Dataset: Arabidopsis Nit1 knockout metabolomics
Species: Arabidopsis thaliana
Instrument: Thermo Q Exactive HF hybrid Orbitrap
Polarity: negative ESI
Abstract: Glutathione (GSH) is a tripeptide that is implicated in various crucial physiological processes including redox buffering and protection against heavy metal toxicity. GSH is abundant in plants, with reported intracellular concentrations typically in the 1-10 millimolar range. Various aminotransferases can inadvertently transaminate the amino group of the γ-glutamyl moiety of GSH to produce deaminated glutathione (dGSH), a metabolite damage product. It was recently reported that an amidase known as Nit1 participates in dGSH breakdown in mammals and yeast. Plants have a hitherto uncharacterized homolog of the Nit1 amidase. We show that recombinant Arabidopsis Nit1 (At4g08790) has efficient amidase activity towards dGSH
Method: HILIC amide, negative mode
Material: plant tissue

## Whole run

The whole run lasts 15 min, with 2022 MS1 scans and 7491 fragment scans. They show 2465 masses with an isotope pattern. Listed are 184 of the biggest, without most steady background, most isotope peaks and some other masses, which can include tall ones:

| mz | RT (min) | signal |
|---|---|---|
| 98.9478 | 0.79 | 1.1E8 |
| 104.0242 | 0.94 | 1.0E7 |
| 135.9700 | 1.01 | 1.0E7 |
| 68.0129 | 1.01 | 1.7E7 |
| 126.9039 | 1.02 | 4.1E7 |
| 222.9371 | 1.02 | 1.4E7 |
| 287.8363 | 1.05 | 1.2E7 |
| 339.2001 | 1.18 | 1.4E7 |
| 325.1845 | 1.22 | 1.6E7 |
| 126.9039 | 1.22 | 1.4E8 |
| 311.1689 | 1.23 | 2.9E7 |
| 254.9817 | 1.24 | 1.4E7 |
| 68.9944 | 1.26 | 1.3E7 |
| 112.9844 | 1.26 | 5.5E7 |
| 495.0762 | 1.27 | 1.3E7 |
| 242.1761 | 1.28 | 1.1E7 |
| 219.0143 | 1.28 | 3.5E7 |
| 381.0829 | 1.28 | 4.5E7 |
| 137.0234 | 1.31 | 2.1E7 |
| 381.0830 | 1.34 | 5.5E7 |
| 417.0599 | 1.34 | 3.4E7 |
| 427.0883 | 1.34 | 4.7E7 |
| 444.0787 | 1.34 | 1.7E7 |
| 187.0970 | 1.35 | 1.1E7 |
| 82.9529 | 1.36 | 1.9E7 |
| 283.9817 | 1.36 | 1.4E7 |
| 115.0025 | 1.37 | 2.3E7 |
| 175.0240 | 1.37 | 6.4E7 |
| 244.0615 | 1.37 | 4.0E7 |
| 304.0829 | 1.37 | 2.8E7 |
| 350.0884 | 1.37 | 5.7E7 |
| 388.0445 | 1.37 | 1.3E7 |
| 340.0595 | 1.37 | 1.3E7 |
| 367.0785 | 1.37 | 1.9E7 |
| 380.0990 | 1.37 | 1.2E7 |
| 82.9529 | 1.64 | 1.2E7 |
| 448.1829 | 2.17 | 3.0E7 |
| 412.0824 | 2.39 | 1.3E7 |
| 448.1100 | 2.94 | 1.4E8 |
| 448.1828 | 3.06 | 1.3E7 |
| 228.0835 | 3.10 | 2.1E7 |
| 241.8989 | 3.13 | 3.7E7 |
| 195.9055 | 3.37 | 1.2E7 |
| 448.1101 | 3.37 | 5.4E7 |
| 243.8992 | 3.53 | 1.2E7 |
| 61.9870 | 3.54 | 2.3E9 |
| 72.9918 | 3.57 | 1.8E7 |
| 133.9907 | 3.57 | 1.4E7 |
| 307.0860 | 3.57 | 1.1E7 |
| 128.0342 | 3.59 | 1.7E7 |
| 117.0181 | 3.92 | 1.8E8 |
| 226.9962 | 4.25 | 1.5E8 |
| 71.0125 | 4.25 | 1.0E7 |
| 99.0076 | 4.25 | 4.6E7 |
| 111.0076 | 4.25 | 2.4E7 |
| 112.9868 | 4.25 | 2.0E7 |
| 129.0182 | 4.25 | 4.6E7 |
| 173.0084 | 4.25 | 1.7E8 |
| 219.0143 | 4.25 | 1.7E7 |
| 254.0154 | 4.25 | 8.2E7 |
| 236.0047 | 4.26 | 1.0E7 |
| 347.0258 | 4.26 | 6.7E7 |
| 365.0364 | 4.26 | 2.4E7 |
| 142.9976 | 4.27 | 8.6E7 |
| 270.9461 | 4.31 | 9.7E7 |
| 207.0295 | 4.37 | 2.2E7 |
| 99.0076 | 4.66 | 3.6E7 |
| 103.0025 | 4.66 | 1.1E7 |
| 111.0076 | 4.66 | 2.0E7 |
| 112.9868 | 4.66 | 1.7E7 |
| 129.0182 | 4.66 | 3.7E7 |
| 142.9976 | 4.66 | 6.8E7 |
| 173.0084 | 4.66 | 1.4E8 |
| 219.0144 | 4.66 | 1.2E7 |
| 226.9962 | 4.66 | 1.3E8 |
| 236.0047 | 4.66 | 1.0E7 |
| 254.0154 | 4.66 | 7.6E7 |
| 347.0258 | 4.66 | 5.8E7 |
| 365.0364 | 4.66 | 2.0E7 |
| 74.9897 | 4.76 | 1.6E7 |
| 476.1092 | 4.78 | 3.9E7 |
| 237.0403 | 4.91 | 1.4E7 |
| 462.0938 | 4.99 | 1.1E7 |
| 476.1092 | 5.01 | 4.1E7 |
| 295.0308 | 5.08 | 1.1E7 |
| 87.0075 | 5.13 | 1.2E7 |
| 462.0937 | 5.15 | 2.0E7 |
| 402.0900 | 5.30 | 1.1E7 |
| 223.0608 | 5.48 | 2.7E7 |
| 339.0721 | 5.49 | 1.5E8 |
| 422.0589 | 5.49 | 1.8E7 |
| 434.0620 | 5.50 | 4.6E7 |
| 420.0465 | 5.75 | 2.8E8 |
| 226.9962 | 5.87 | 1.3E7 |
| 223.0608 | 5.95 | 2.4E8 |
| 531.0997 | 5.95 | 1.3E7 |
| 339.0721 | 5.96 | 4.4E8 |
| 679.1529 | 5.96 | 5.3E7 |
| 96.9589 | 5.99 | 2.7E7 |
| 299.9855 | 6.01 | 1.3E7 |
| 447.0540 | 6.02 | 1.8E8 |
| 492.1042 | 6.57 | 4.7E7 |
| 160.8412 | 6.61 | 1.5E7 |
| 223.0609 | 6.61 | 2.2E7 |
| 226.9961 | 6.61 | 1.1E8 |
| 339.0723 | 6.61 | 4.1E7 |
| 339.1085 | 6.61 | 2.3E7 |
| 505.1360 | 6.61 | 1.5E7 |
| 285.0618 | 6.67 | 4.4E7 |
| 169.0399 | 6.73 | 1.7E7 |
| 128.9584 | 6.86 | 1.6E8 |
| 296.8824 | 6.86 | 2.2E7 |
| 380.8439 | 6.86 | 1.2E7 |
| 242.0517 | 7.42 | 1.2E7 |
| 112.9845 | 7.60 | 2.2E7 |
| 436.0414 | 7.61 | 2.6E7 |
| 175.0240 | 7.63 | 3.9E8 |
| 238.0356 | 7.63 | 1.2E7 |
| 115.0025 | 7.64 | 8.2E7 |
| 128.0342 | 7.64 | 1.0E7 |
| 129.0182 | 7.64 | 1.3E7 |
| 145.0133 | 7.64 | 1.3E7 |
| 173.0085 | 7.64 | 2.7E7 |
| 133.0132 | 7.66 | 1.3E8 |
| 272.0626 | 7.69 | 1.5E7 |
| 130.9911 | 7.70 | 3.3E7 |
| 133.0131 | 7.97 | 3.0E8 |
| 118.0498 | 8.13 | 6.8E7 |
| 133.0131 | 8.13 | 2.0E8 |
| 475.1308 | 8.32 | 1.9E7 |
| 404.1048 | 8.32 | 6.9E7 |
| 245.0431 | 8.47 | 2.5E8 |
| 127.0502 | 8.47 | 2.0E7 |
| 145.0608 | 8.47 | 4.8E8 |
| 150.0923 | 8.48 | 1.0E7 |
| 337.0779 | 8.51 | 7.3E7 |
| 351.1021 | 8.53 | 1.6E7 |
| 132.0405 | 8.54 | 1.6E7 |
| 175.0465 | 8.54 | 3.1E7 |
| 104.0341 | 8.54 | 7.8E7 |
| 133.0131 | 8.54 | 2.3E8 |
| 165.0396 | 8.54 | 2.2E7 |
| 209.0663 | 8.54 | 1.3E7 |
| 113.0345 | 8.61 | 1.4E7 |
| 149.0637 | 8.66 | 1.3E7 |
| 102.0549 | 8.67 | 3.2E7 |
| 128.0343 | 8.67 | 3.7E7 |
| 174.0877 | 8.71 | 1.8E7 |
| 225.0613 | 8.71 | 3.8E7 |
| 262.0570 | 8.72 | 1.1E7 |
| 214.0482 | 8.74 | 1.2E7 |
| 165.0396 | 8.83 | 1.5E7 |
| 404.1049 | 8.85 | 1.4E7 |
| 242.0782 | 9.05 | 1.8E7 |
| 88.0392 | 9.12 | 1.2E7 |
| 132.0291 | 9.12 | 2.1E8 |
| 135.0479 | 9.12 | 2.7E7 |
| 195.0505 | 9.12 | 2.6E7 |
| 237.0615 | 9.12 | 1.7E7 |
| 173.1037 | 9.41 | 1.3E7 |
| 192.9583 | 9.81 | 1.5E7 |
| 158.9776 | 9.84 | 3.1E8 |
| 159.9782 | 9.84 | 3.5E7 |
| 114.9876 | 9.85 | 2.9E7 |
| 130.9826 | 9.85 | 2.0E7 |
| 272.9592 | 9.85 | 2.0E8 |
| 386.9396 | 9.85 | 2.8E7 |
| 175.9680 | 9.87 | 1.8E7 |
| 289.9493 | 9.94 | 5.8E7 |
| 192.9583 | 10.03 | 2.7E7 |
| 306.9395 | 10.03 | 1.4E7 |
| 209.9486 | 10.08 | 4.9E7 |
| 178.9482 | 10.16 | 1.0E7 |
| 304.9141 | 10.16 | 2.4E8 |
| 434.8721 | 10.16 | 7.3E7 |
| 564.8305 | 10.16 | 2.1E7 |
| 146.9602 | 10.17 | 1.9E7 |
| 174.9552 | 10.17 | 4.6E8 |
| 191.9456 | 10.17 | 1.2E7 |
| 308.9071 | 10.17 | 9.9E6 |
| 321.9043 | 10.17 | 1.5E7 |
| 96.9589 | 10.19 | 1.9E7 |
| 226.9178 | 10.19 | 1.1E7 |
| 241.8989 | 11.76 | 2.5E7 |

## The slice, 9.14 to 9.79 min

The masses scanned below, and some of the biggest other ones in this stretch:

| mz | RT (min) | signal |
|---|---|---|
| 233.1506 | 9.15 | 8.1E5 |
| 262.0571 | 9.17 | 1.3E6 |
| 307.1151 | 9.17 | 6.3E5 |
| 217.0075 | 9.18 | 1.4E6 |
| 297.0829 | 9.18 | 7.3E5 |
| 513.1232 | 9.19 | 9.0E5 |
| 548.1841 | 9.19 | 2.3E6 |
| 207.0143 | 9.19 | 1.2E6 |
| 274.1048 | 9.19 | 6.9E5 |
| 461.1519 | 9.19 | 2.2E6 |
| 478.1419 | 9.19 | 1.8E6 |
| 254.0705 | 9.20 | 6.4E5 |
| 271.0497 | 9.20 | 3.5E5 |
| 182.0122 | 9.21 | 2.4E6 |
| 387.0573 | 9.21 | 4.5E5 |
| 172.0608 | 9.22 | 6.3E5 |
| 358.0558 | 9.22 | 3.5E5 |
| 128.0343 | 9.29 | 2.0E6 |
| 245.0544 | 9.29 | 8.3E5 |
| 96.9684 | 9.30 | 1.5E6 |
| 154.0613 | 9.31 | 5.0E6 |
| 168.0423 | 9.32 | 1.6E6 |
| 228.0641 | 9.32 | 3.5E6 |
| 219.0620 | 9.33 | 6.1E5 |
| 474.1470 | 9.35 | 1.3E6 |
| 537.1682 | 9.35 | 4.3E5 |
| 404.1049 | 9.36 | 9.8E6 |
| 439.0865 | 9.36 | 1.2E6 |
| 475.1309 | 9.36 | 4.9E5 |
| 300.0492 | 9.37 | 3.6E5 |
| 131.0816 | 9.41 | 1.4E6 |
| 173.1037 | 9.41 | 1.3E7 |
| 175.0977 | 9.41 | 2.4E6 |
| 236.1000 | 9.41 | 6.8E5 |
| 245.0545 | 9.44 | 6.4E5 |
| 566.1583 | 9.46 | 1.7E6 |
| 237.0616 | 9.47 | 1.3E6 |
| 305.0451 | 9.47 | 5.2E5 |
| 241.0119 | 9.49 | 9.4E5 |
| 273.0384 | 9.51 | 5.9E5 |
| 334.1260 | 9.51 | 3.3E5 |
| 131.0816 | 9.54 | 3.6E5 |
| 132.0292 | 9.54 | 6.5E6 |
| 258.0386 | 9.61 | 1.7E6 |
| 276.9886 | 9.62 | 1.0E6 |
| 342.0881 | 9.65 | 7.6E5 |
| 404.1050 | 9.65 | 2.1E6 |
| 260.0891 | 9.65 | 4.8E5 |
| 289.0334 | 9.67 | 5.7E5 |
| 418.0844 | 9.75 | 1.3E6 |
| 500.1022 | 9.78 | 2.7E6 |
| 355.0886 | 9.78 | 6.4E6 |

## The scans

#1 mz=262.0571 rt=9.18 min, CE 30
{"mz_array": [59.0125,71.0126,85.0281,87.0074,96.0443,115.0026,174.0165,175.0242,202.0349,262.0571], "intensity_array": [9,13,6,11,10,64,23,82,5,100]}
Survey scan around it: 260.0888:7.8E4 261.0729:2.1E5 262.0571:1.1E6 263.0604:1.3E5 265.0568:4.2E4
Fragments: 175.0242 C6H7O6-, 115.0026 C4H3O4-, 87.0074 C3H3O3-, 71.0126 C3H3O2-. C9H12NO8-; most likely C9H13NO8 as [M-H]-. No structure assigned.
Possible structures for C9H13NO8 [M-H]- (probability): CC(NOC1=C(O)C(=O)OC1C(O)CO)C(=O)O (in silico) (6%) | NC(COC1=C(O)C(=O)OC1C(O)CO)C(=O)O (in silico) (5%) | other (89%)

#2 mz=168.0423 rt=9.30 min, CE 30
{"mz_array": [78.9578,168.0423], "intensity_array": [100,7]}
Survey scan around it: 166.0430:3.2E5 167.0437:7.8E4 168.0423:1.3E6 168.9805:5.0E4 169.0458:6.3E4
C4H11NO4P-; most likely C4H12NO4P as [M-H]-. No structure assigned. Class: Organic phosphoric acids and derivatives. A better scan would help confirm this.
Possible structures for C4H12NO4P [M-H]- (probability): Demanyl phosphate, CN(C)CCOP(=O)(O)O (37%) | (2-amino-2-methylpropyl) dihydrogen phosphate, CC(C)(N)COP(=O)(O)O (6%) | other (57%)

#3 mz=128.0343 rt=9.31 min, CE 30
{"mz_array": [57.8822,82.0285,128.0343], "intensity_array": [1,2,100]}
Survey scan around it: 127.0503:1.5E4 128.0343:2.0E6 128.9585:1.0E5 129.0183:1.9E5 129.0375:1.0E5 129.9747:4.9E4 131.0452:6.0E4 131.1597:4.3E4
Ion formula probably C5H6NO3-. A better scan would help confirm this.

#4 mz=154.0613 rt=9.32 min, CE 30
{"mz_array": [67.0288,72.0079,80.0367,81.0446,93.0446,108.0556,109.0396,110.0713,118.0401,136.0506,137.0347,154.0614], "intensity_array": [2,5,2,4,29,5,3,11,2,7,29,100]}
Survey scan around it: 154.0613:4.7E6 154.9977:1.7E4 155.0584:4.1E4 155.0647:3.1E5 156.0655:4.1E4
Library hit: histidine; C6H9N3O2; [M-H]-; [nH]1cnc(CC(N)C(=O)O)c1. (Organic acids and derivatives / Carboxylic acids and derivatives)

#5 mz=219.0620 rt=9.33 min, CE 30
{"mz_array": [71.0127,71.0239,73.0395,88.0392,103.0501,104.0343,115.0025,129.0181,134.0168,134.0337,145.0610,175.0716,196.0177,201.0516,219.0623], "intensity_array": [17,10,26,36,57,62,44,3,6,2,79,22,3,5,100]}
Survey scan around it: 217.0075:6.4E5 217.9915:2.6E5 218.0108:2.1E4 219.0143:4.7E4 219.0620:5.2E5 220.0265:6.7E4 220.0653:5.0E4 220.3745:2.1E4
Assigned product ions: 145.0610 C5H9N2O3-, 115.0025 C4H3O4-, 104.0343 C3H6NO3-, 103.0501 C3H7N2O2-, 88.0392 C3H6NO2-, 73.0395 C2H5N2O-. Tentatively H-ser-asp-oh, NC(CO)C(=O)NC(CC(=O)O)C(=O)O or a related isomer (C7H12N2O6, [M-H]-). Class: Carboxylic acids and derivatives.

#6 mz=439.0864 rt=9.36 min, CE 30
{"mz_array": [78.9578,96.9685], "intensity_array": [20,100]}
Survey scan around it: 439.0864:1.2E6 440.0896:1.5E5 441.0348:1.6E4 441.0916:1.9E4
Peaks explained: 96.9685 H2O4P-, 78.9578 O3P-. Ion formula probably C12H24O15P-.

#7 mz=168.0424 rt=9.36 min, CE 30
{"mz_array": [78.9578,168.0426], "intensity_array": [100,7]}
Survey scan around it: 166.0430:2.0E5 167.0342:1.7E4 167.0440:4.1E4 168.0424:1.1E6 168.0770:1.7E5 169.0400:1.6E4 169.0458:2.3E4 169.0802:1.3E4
C4H11NO4P-; most likely C4H12NO4P as [M-H]-. No structure assigned. Class: Organic phosphoric acids and derivatives.
Possible structures for C4H12NO4P [M-H]- (probability): Demanyl phosphate, CN(C)CCOP(=O)(O)O (41%) | (2-amino-2-methylpropyl) dihydrogen phosphate, CC(C)(N)COP(=O)(O)O (6%) | other (53%)

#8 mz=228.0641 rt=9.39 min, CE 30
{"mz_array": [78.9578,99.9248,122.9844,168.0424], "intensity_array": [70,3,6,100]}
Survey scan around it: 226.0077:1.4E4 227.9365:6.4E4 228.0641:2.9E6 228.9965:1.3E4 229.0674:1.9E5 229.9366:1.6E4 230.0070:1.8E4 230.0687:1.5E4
Peaks explained: 168.0424 C4H11NO4P-, 78.9578 O3P-. [M+HCOO]- of C5H14NO4P, probably Phosphocholine, C[N+](C)(C)CCOP(=O)([O-])O.
Possible structures (probability): Phosphocholine, C[N+](C)(C)CCOP(=O)([O-])O as [M+HCOO]- (88%) | Demanyl phosphate, CN(C)CCOP(=O)(O)O as [M+CH3COO]- (3%) | other (9%)

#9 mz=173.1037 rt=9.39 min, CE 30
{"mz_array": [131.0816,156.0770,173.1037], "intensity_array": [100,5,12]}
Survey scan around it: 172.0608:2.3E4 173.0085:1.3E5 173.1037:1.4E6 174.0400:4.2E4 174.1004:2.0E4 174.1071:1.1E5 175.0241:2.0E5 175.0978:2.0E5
Fragment formulas: 156.0770 C6H10N3O2-, 131.0816 C5H11N2O2-. [M-H]- of C6H14N4O2: Arginine, NC(N)=NCCCC(N)C(=O)O. Class: Carboxylic acids and derivatives.
Possible structures for C6H14N4O2 [M-H]- (probability): Arginine, NC(N)=NCCCC(N)C(=O)O (92%) | other (8%)

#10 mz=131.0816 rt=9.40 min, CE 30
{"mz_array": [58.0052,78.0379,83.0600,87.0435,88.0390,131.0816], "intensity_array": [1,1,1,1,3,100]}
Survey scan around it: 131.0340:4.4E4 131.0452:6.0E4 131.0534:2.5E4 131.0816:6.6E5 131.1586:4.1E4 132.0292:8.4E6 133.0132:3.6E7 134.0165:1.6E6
Comes out with scan 9, whose fragments include this mass, so it may be a piece formed before the scan. From this scan alone: Fragments: 88.0390 C3H6NO2-, 87.0435 C4H7O2-, 83.0600 C4H7N2-. Ion formula probably C5H11N2O2-.

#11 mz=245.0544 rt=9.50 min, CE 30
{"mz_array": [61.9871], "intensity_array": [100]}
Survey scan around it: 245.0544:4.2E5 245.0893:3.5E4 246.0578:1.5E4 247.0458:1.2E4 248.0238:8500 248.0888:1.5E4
Tentative formulas, best first: C5H14N2O7P- 0.16; C7H9N4O6- 0.13.

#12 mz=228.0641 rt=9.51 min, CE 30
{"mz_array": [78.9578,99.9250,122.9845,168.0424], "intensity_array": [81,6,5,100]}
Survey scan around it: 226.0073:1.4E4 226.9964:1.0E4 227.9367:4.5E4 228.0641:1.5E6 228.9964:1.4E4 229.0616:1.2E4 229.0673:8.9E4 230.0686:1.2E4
[M+HCOO]- of C5H14NO4P, probably Phosphocholine, C[N+](C)(C)CCOP(=O)([O-])O.
Possible structures (probability): Phosphocholine, C[N+](C)(C)CCOP(=O)([O-])O as [M+HCOO]- (88%) | Demanyl phosphate, CN(C)CCOP(=O)(O)O as [M+CH3COO]- (3%) | other (9%)

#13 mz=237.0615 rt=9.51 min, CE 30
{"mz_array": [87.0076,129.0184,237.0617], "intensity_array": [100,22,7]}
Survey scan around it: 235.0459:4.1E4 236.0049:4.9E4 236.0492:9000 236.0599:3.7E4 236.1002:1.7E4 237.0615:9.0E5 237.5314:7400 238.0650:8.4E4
Fragments: 129.0184 C5H5O4-, 87.0076 C3H3O3-. [M-H]- of C8H14O8; best candidate, uncertain: O=C(O)C(=O)CC(O)C(O)C(O)C(O)CO.
Possible structures for C8H14O8 [M-H]- (probability): O=C(O)C(=O)CC(O)C(O)C(O)C(O)CO (52%) | 3-Deoxy-manno-oct-2-ulosonic acid, O=C(O)C1(O)CC(O)C(O)C(C(O)CO)O1 (26%) | other (22%)

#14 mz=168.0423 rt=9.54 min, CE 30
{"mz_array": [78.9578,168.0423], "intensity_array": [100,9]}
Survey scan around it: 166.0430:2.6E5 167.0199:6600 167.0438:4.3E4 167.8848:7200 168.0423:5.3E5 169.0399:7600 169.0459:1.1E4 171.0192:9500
Elutes with scan 8, which has this ion among its fragments, so it may be a piece broken off in the ion source. Without that clue: C4H11NO4P-; most likely C4H12NO4P as [M-H]-. No structure assigned. Class: Organic phosphoric acids and derivatives. A better scan would help confirm this.
Possible structures for C4H12NO4P [M-H]- (probability): Demanyl phosphate, CN(C)CCOP(=O)(O)O (37%) | (2-amino-2-methylpropyl) dihydrogen phosphate, CC(C)(N)COP(=O)(O)O (6%) | other (57%)

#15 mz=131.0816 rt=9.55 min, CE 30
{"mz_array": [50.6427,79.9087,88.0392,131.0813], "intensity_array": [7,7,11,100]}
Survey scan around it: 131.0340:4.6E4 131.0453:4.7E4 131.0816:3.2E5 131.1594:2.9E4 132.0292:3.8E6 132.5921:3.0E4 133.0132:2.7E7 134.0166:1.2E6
The ion is C5H11N2O2-. A better scan would help confirm this.

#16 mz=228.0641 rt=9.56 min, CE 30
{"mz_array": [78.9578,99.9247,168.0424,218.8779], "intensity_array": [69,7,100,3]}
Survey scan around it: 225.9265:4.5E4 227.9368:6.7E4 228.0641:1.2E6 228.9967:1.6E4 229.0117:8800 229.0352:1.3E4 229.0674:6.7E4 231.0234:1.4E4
Peaks explained: 168.0424 C4H11NO4P-, 78.9578 O3P-. [M+HCOO]- of C5H14NO4P, probably Phosphocholine, C[N+](C)(C)CCOP(=O)([O-])O.
Possible structures (probability): Phosphocholine, C[N+](C)(C)CCOP(=O)([O-])O as [M+HCOO]- (88%) | Demanyl phosphate, CN(C)CCOP(=O)(O)O as [M+CH3COO]- (3%) | other (9%)

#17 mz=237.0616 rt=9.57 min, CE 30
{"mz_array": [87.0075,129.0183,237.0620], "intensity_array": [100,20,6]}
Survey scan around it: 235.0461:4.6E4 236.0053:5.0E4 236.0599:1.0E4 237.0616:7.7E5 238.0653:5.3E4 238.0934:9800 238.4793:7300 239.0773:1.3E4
Peaks explained: 129.0183 C5H5O4-, 87.0075 C3H3O3-. [M-H]- of C8H14O8; best candidate, uncertain: O=C(O)C(=O)CC(O)C(O)C(O)C(O)CO.
Possible structures for C8H14O8 [M-H]- (probability): O=C(O)C(=O)CC(O)C(O)C(O)C(O)CO (52%) | 3-Deoxy-manno-oct-2-ulosonic acid, O=C(O)C1(O)CC(O)C(O)C(C(O)CO)O1 (26%) | other (22%)

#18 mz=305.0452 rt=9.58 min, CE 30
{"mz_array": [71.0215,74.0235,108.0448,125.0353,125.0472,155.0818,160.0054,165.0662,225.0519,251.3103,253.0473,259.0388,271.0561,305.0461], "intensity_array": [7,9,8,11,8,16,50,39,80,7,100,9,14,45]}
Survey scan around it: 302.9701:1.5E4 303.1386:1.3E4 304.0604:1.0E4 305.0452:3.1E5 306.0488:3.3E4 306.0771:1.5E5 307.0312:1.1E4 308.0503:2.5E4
Fragments: 165.0662 C8H9N2O2-, 160.0054 C5H6NO3S-, 155.0818 C7H11N2O2-. Ion formula probably C10H13N2O7S-.

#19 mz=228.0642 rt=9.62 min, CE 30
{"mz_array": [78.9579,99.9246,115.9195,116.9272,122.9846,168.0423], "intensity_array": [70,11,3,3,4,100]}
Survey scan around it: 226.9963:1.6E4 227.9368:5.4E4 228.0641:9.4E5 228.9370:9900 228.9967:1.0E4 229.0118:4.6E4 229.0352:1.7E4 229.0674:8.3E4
Fragment formulas: 168.0423 C4H11NO4P-, 78.9579 O3P-. [M+HCOO]- of C5H14NO4P, probably Phosphocholine, C[N+](C)(C)CCOP(=O)([O-])O.
Possible structures (probability): Phosphocholine, C[N+](C)(C)CCOP(=O)([O-])O as [M+HCOO]- (88%) | Demanyl phosphate, CN(C)CCOP(=O)(O)O as [M+CH3COO]- (3%) | other (9%)

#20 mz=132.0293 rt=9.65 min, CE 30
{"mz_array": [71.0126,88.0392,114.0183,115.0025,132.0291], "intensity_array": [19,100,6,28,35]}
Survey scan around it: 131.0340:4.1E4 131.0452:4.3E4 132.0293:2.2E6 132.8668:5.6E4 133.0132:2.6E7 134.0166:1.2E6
Fragments: 115.0025 C4H3O4-, 114.0183 C4H4NO3-, 88.0392 C3H6NO2-, 71.0126 C3H3O2-. [M-H]- of C4H7NO4; best candidate, uncertain: Aspartic acid, NC(CC(=O)O)C(=O)O. Class: Carboxylic acids and derivatives.
Possible structures for C4H7NO4 [M-H]- (probability): Aspartic acid, NC(CC(=O)O)C(=O)O (55%) | other (45%)

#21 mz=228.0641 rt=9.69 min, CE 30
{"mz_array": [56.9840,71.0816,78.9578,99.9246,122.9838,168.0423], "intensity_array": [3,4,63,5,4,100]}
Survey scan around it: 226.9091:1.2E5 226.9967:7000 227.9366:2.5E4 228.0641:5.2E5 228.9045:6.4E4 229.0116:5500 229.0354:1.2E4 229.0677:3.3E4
Fragment formulas: 168.0423 C4H11NO4P-, 78.9578 O3P-. [M+HCOO]- of C5H14NO4P, probably Phosphocholine, C[N+](C)(C)CCOP(=O)([O-])O.
Possible structures (probability): Phosphocholine, C[N+](C)(C)CCOP(=O)([O-])O as [M+HCOO]- (88%) | Demanyl phosphate, CN(C)CCOP(=O)(O)O as [M+CH3COO]- (3%) | other (9%)

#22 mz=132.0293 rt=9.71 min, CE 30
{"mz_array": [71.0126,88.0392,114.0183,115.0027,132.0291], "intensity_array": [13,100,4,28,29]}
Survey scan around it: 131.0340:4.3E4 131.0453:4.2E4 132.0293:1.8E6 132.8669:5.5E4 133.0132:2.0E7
Assigned product ions: 115.0027 C4H3O4-, 88.0392 C3H6NO2-, 71.0126 C3H3O2-. [M-H]- of C4H7NO4; best candidate, uncertain: Aspartic acid, NC(CC(=O)O)C(=O)O. Class: Carboxylic acids and derivatives.
Possible structures for C4H7NO4 [M-H]- (probability): Aspartic acid, NC(CC(=O)O)C(=O)O (55%) | other (45%)

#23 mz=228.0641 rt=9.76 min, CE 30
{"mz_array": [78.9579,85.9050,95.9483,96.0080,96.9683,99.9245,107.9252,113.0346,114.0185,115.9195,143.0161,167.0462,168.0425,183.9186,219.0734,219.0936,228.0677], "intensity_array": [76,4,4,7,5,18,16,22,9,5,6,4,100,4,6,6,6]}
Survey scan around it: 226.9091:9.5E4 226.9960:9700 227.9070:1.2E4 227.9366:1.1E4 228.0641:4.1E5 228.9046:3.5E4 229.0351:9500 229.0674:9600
Assigned product ions: 168.0425 C4H11NO4P-, 167.0462 C5H12O4P-, 114.0185 C4H4NO3-, 96.9683 H2O4P-, 96.0080 C4H2NO2-, 78.9579 O3P-. [M+HCOO]- of C5H14NO4P, probably Phosphocholine, C[N+](C)(C)CCOP(=O)([O-])O.
Possible structures (probability): Phosphocholine, C[N+](C)(C)CCOP(=O)([O-])O as [M+HCOO]- (84%) | Demanyl phosphate, CN(C)CCOP(=O)(O)O as [M+CH3COO]- (3%) | other (13%)

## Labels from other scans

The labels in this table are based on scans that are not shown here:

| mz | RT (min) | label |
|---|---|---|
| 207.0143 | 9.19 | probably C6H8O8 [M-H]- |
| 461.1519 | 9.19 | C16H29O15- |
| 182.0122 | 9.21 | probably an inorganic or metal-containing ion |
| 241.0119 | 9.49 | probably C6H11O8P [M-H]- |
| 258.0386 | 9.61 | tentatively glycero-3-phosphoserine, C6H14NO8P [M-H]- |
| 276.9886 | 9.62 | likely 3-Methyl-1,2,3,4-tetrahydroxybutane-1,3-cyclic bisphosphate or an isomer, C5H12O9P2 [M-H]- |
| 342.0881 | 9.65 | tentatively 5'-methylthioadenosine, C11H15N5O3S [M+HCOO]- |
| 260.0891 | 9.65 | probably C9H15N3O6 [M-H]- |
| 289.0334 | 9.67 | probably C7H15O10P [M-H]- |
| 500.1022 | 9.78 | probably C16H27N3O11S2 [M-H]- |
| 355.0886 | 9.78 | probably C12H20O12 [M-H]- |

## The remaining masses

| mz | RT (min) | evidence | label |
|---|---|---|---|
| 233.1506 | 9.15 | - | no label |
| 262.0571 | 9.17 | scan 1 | probably C9H13NO8 [M-H]- |
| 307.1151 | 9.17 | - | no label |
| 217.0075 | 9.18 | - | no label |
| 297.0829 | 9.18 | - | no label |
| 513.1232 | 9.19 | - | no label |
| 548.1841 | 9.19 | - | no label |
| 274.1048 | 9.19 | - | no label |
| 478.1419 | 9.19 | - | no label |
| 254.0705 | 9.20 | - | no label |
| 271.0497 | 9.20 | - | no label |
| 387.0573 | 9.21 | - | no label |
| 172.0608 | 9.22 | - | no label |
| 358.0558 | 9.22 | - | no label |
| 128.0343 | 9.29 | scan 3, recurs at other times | tentatively C5H6NO3- (perhaps background, or a peak's tail) |
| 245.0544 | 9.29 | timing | probably [M+NO3]- of the molecule that gives 228.0641 (likely Phosphocholine) |
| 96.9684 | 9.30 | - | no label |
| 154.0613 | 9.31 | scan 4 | putatively histidine, C6H9N3O2 [M-H]- |
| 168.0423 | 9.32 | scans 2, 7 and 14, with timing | C4H11NO4P-, probably an in-source fragment of the molecule that gives 228.0641 (likely Phosphocholine) |
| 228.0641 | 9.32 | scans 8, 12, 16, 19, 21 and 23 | likely Phosphocholine, C5H14NO4P [M+HCOO]- |
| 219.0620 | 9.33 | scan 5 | tentatively H-ser-asp-oh or an isomer, C7H12N2O6 [M-H]- |
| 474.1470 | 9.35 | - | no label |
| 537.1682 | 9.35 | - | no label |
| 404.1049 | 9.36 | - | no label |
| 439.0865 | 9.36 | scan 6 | tentatively C12H24O15P- |
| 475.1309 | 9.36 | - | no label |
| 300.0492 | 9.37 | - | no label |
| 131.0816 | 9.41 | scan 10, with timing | C5H11N2O2-, probably an in-source fragment of the molecule that gives 173.1037 (Arginine) |
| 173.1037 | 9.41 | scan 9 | Arginine, C6H14N4O2 [M-H]- |
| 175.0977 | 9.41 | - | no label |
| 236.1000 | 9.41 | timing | probably [M+NO3]- of the molecule that gives 173.1037 (Arginine) |
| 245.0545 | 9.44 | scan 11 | no label |
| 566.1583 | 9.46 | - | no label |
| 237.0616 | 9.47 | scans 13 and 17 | tentatively O=C(O)C(=O)CC(O)C(O)C(O)C(O)CO, C8H14O8 [M-H]- |
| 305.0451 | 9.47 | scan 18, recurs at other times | tentatively C10H13N2O7S- (perhaps background, or a peak's tail) |
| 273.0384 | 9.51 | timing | probably [M+Cl]- of the molecule that gives 237.0616 (tentatively O=C(O)C(=O)CC(O)C(O)C(O)C(O)CO) |
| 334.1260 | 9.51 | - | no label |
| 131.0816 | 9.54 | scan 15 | probably C5H11N2O2- |
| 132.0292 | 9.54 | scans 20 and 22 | tentatively Aspartic acid, C4H7NO4 [M-H]- |
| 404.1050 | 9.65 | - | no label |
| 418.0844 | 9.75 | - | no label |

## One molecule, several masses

- At 9.32 min, 3 masses probably come from one molecule, likely Phosphocholine (C5H14NO4P): 228.0641 [M+HCOO]-, 245.0544 [M+NO3]- and 168.0423 fragment.
- At 9.41 min, 3 masses probably come from one molecule, Arginine (C6H14N4O2): 173.1037 [M-H]-, 236.1000 [M+NO3]- and 131.0816 fragment.
- At 9.47 min, 2 masses probably come from one molecule, tentatively O=C(O)C(=O)CC(O)C(O)C(O)C(O)CO (C8H14O8): 237.0616 [M-H]- and 273.0384 [M+Cl]-.